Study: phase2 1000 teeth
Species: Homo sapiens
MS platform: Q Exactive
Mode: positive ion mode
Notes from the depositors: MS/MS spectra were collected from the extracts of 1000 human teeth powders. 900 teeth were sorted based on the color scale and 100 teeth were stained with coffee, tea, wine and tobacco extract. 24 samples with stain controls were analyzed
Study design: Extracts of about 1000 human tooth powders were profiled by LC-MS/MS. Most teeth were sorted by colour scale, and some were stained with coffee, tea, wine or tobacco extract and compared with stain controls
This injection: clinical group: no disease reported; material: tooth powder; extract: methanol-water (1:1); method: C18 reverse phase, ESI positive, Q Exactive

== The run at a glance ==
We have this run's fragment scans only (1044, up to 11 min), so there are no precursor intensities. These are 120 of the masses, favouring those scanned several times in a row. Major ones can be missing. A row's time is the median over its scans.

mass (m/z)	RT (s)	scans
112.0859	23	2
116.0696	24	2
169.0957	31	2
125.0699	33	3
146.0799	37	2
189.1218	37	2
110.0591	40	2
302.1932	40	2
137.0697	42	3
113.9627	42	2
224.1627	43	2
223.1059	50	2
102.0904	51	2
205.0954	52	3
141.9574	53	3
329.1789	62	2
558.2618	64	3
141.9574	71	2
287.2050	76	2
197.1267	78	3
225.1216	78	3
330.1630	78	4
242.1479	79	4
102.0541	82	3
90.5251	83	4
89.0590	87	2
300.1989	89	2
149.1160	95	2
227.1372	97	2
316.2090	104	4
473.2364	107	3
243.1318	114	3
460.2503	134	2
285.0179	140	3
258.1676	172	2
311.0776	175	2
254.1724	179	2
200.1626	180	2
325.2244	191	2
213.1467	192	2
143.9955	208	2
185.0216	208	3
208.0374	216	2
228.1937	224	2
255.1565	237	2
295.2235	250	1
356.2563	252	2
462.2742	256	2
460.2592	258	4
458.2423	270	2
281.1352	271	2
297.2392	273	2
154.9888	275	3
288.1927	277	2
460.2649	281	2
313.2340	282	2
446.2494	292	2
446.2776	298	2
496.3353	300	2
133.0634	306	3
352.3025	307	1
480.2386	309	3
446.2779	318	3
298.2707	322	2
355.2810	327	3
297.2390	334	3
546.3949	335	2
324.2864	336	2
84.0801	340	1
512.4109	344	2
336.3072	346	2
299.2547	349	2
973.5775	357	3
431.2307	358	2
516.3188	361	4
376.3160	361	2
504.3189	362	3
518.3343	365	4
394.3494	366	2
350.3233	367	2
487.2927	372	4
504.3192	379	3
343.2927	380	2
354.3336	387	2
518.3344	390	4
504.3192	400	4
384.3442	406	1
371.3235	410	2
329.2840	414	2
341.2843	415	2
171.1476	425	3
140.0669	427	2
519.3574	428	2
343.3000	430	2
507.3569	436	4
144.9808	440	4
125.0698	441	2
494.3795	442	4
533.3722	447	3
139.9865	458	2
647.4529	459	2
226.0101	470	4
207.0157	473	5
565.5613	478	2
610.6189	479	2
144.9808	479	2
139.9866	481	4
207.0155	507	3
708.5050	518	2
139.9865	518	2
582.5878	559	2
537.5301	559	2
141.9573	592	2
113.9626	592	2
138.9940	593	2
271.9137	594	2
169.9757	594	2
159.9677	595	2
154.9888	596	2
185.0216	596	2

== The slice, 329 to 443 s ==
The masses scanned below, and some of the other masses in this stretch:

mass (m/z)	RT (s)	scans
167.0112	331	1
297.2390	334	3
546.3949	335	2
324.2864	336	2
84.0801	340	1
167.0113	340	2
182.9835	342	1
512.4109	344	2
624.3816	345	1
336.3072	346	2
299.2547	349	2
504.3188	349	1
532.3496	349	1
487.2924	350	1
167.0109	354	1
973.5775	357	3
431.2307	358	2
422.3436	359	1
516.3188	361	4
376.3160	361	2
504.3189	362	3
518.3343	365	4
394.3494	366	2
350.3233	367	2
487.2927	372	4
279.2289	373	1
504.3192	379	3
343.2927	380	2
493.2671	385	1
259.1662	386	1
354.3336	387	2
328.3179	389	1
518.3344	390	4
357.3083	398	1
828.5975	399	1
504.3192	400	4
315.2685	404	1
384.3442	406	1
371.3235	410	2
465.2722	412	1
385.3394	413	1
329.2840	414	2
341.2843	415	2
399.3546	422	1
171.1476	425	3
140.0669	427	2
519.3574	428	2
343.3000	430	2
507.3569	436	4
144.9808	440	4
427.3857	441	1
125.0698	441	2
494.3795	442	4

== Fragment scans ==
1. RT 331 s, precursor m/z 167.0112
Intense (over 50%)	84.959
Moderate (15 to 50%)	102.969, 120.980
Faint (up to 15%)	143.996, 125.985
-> Reads as inorganic or metal-containing ion. Estimated probability 0.80.

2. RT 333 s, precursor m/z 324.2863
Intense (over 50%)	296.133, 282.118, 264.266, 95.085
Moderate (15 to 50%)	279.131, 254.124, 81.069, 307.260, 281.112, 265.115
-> Tentative composition C20H38NO2+.

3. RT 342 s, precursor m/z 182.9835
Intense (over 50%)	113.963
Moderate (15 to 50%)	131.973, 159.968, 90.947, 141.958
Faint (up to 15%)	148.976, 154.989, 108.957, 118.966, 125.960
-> Reads as inorganic or metal-containing ion. Estimated probability 0.80.

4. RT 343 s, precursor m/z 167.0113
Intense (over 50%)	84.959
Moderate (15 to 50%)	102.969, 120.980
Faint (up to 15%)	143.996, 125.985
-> Reads as inorganic or metal-containing ion. Estimated probability 0.80.

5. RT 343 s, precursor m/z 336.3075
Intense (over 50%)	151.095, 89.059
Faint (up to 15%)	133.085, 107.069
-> Likely Triethylene Glycol Monododecyl Ether, CCCCCCCCCCCCOCCOCCOCCO or a close isomer (C18H38O4, [M+NH4]+). Estimated probability 0.78. Class: Organooxygen compounds.
Peak formulas, by exact mass:
151.095 C6H15O4+
107.069 C4H11O3+

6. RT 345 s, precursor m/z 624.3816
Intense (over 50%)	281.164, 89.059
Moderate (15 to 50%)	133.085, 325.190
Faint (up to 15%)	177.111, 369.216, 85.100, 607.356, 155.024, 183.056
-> Precursor ion composition C30H59NO10P+; no structure assigned.
Peak formulas, by exact mass:
607.356 C30H56O10P+
325.190 C18H30O3P+
177.111 C8H17O4+
133.085 C6H13O3+
89.059 C4H9O2+
85.100 C6H13+

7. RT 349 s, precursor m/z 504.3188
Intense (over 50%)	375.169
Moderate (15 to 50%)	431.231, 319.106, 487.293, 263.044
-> Tentatively CC(C)(C)c1cc2c(c(C(C)(C)C)c1)OP(=O)(O)Oc1c(cc(C(C)(C)C)cc1C(C)(C)C)C2 (C29H43O4P, [M+NH4]+). Estimated probability 0.63.
Peak formulas, by exact mass:
487.293 C29H44O4P+
431.231 C25H36O4P+
375.169 C21H28O4P+
319.106 C17H20O4P+
263.044 C13H12O4P+
Ranked candidates for C29H43O4P [M+NH4]+:
CC(C)(C)c1cc2c(c(C(C)(C)C)c1)OP(=O)(O)Oc1c(cc(C(C)(C)C)cc1C(C)(C)C)C2 (0.63)
none of these (0.37)

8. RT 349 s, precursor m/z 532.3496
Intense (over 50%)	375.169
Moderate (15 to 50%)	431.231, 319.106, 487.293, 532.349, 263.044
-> Mass differences fit C2H7N to 487.293. Tentative formulas, best first: C31H51NO4P+, score 0.31. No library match.

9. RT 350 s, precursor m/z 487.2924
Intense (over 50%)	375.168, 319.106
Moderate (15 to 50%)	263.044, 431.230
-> Elutes with scan 7, and together they fit one molecule, C29H43O4P, as [M+NH4]+ there and [M+H]+ here. Tentatively CC(C)(C)c1cc2c(c(C(C)(C)C)c1)OP(=O)(O)Oc1c(cc(C(C)(C)C)cc1C(C)(C)C)C2 (C29H43O4P, [M+H]+). Estimated probability 0.54. Class: Organic phosphoric acids and derivatives.
Peak formulas, by exact mass:
431.230 C25H36O4P+
375.168 C21H28O4P+
319.106 C17H20O4P+
263.044 C13H12O4P+
Ranked candidates for C29H43O4P [M+H]+:
CC(C)(C)c1cc2c(c(C(C)(C)C)c1)OP(=O)(O)Oc1c(cc(C(C)(C)C)cc1C(C)(C)C)C2 (0.54)
CC(C)(C)c1ccc2c(C(C)(C)C)c1Cc1c(C(C)(C)C)ccc(c1C(C)(C)C)OP(=O)(O)O2 (0.04)
COP1(=O)Oc2c(cc(C(C)(C)C)cc2C(C)(C)C)-c2cc(C(C)(C)C)cc(C(C)(C)C)c2O1 (0.04)
CC(C)(C)c1cc2c(c(C(C)(C)C)c1)Cc1c(cc(C(C)(C)C)cc1C(C)(C)C)OP(=O)(O)O2 (0.04)
none of these (0.34)

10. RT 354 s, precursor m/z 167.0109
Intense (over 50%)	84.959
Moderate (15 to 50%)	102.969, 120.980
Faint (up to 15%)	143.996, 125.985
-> Reads as inorganic or metal-containing ion. Estimated probability 0.80.

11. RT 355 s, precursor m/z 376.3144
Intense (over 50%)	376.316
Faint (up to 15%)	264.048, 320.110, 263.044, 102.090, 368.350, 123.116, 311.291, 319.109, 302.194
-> Low-mass fragments fit 123.116 C9H15+, 102.090 C5H12NO+. No confident formula. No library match.

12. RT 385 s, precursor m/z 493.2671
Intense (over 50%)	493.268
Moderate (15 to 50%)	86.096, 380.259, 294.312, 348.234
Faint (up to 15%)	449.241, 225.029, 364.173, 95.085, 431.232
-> Low-mass fragments fit 95.085 C7H11+, 86.096 C5H12N+. Often a marker: 86.096 (leucine or isoleucine immonium); isomers are possible. No confident formula. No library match.

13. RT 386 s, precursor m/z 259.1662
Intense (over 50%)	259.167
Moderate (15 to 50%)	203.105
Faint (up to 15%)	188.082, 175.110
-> Composition C17H23O2+; not identified further. May be an in-source fragment. Estimated probability 0.99.
Peak formulas, by exact mass:
259.167 precursor
203.105 C13H15O2+
188.082 C12H12O2+•
175.110 C12H15O+

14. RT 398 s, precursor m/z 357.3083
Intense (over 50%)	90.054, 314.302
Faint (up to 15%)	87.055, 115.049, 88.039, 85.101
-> Likely formula C20H40N2O3 ([M+H]+, ion C20H41N2O3+). Estimated probability 0.90. Class: Carboxylic acids and derivatives.
Peak formulas, by exact mass:
314.302 C19H40NO2+
115.049 C4H7N2O2+
90.054 C3H8NO2+
88.039 C3H6NO2+
87.055 C3H7N2O+

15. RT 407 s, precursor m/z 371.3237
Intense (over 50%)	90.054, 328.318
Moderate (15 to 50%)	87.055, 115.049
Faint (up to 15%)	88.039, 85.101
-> Composition C21H43N2O3+; not identified further. Estimated probability 0.96.
Peak formulas, by exact mass:
328.318 C20H42NO2+
115.049 C4H7N2O2+
90.054 C3H8NO2+
88.039 C3H6NO2+
87.055 C3H7N2O+
85.101 C6H13+

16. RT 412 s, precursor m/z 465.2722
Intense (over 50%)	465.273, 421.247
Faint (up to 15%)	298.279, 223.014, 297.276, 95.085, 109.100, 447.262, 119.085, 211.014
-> Low-mass fragments fit 119.085 C9H11+, 109.100 C8H13+, 95.085 C7H11+. Tentative formulas, best first: C26H42O5P+, score 0.46. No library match.

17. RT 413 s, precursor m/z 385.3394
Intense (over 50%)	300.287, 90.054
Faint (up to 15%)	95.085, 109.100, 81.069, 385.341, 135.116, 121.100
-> Tentative formulas, best first: C22H45N2O3+, score 0.61. If right, neutral C22H44N2O3, [M+H]+. If C22H45N2O3+: assigned product ions: 300.287 C18H38NO2+, 109.100 C8H13+, 95.085 C7H11+, 90.054 C3H8NO2+, 81.069 C6H9+. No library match.

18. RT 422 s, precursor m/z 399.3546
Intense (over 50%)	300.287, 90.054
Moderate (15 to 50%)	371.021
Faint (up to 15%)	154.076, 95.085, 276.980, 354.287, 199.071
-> Tentative composition C23H47N2O3+. Estimated probability 0.65.
Peak formulas, by exact mass:
300.287 C18H38NO2+
95.085 C7H11+
90.054 C3H8NO2+

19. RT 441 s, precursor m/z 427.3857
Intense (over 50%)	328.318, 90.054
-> Tentative composition C25H51N2O3+. Estimated probability 0.70. Class: Carboxylic acids and derivatives.
Peak formulas, by exact mass:
328.318 C20H42NO2+
90.054 C3H8NO2+
Ranked candidates for C25H50N2O3 [M+H]+:
CCCCCCCCCCCCCCCCCCNCC(=O)NC(C(=O)O)C(C)C (0.34)
none of these (0.66)

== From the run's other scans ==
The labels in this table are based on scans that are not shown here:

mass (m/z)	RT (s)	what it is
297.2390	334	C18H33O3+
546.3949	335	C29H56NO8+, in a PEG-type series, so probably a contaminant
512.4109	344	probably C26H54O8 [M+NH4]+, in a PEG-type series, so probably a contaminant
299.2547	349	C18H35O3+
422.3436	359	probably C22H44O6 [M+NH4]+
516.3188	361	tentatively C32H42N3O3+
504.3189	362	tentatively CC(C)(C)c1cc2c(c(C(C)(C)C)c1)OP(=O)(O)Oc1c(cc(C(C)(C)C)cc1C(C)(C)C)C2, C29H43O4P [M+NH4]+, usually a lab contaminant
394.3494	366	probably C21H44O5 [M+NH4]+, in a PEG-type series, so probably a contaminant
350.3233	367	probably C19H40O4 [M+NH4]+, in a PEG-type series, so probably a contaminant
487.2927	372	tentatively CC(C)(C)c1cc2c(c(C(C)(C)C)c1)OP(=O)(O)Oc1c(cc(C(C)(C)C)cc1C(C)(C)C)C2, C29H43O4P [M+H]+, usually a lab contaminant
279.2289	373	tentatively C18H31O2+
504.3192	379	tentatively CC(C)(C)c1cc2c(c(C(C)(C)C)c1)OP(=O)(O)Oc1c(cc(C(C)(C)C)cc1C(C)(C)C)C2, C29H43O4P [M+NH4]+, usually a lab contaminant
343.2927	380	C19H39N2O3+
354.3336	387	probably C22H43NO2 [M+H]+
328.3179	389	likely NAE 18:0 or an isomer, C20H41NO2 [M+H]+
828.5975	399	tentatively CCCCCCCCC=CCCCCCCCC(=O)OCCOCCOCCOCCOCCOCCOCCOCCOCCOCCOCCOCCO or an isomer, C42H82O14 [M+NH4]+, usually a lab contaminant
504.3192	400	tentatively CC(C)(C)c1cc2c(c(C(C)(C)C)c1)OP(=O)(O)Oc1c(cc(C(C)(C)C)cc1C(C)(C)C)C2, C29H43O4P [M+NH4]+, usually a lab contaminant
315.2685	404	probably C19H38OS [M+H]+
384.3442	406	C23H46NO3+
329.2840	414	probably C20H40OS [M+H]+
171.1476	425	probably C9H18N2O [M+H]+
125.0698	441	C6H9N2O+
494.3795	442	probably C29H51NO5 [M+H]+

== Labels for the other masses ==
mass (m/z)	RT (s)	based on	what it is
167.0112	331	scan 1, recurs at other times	probably an inorganic or metal-containing ion (perhaps background, or a peak's tail)
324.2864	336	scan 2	tentatively C20H38NO2+
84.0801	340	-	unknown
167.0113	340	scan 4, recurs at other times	probably an inorganic or metal-containing ion (perhaps background, or a peak's tail)
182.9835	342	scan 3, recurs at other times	probably an inorganic or metal-containing ion (perhaps background, or a peak's tail)
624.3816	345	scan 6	C30H59NO10P+
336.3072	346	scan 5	likely Triethylene Glycol Monododecyl Ether or an isomer, C18H38O4 [M+NH4]+, usually a lab contaminant
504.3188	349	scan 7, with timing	probably [M+NH4]+ of the molecule that gives 487.2924 (C29H43O4P), usually a lab contaminant
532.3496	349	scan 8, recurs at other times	unknown (perhaps background, or a peak's tail)
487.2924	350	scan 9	tentatively CC(C)(C)c1cc2c(c(C(C)(C)C)c1)OP(=O)(O)Oc1c(cc(C(C)(C)C)cc1C(C)(C)C)C2, C29H43O4P [M+H]+, usually a lab contaminant
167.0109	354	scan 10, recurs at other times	probably an inorganic or metal-containing ion (perhaps background, or a peak's tail)
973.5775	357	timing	probably [2M+H]+ of the molecule that gives 504.3189 (C29H43O4P), usually a lab contaminant
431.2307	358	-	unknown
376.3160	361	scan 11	unknown
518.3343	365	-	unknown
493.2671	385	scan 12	unknown
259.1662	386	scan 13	C17H23O2+
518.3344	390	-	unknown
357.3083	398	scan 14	probably C20H40N2O3 [M+H]+
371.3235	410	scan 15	C21H43N2O3+
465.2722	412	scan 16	unknown
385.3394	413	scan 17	unknown
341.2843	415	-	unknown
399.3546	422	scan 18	tentatively C23H47N2O3+
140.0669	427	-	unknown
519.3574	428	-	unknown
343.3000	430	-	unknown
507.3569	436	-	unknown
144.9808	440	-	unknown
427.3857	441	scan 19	tentatively C25H51N2O3+

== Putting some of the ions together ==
- At 350 s, 2 masses probably come from one molecule, tentatively CC(C)(C)c1cc2c(c(C(C)(C)C)c1)OP(=O)(O)Oc1c(cc(C(C)(C)C)cc1C(C)(C)C)C2 (C29H43O4P), usually a lab contaminant: 487.2924 [M+H]+ and 504.3188 [M+NH4]+.
- At 362 s, 2 masses probably come from one molecule, tentatively CC(C)(C)c1cc2c(c(C(C)(C)C)c1)OP(=O)(O)Oc1c(cc(C(C)(C)C)cc1C(C)(C)C)C2 (C29H43O4P), usually a lab contaminant: 504.3189 [M+NH4]+ and 973.5775 [2M+H]+.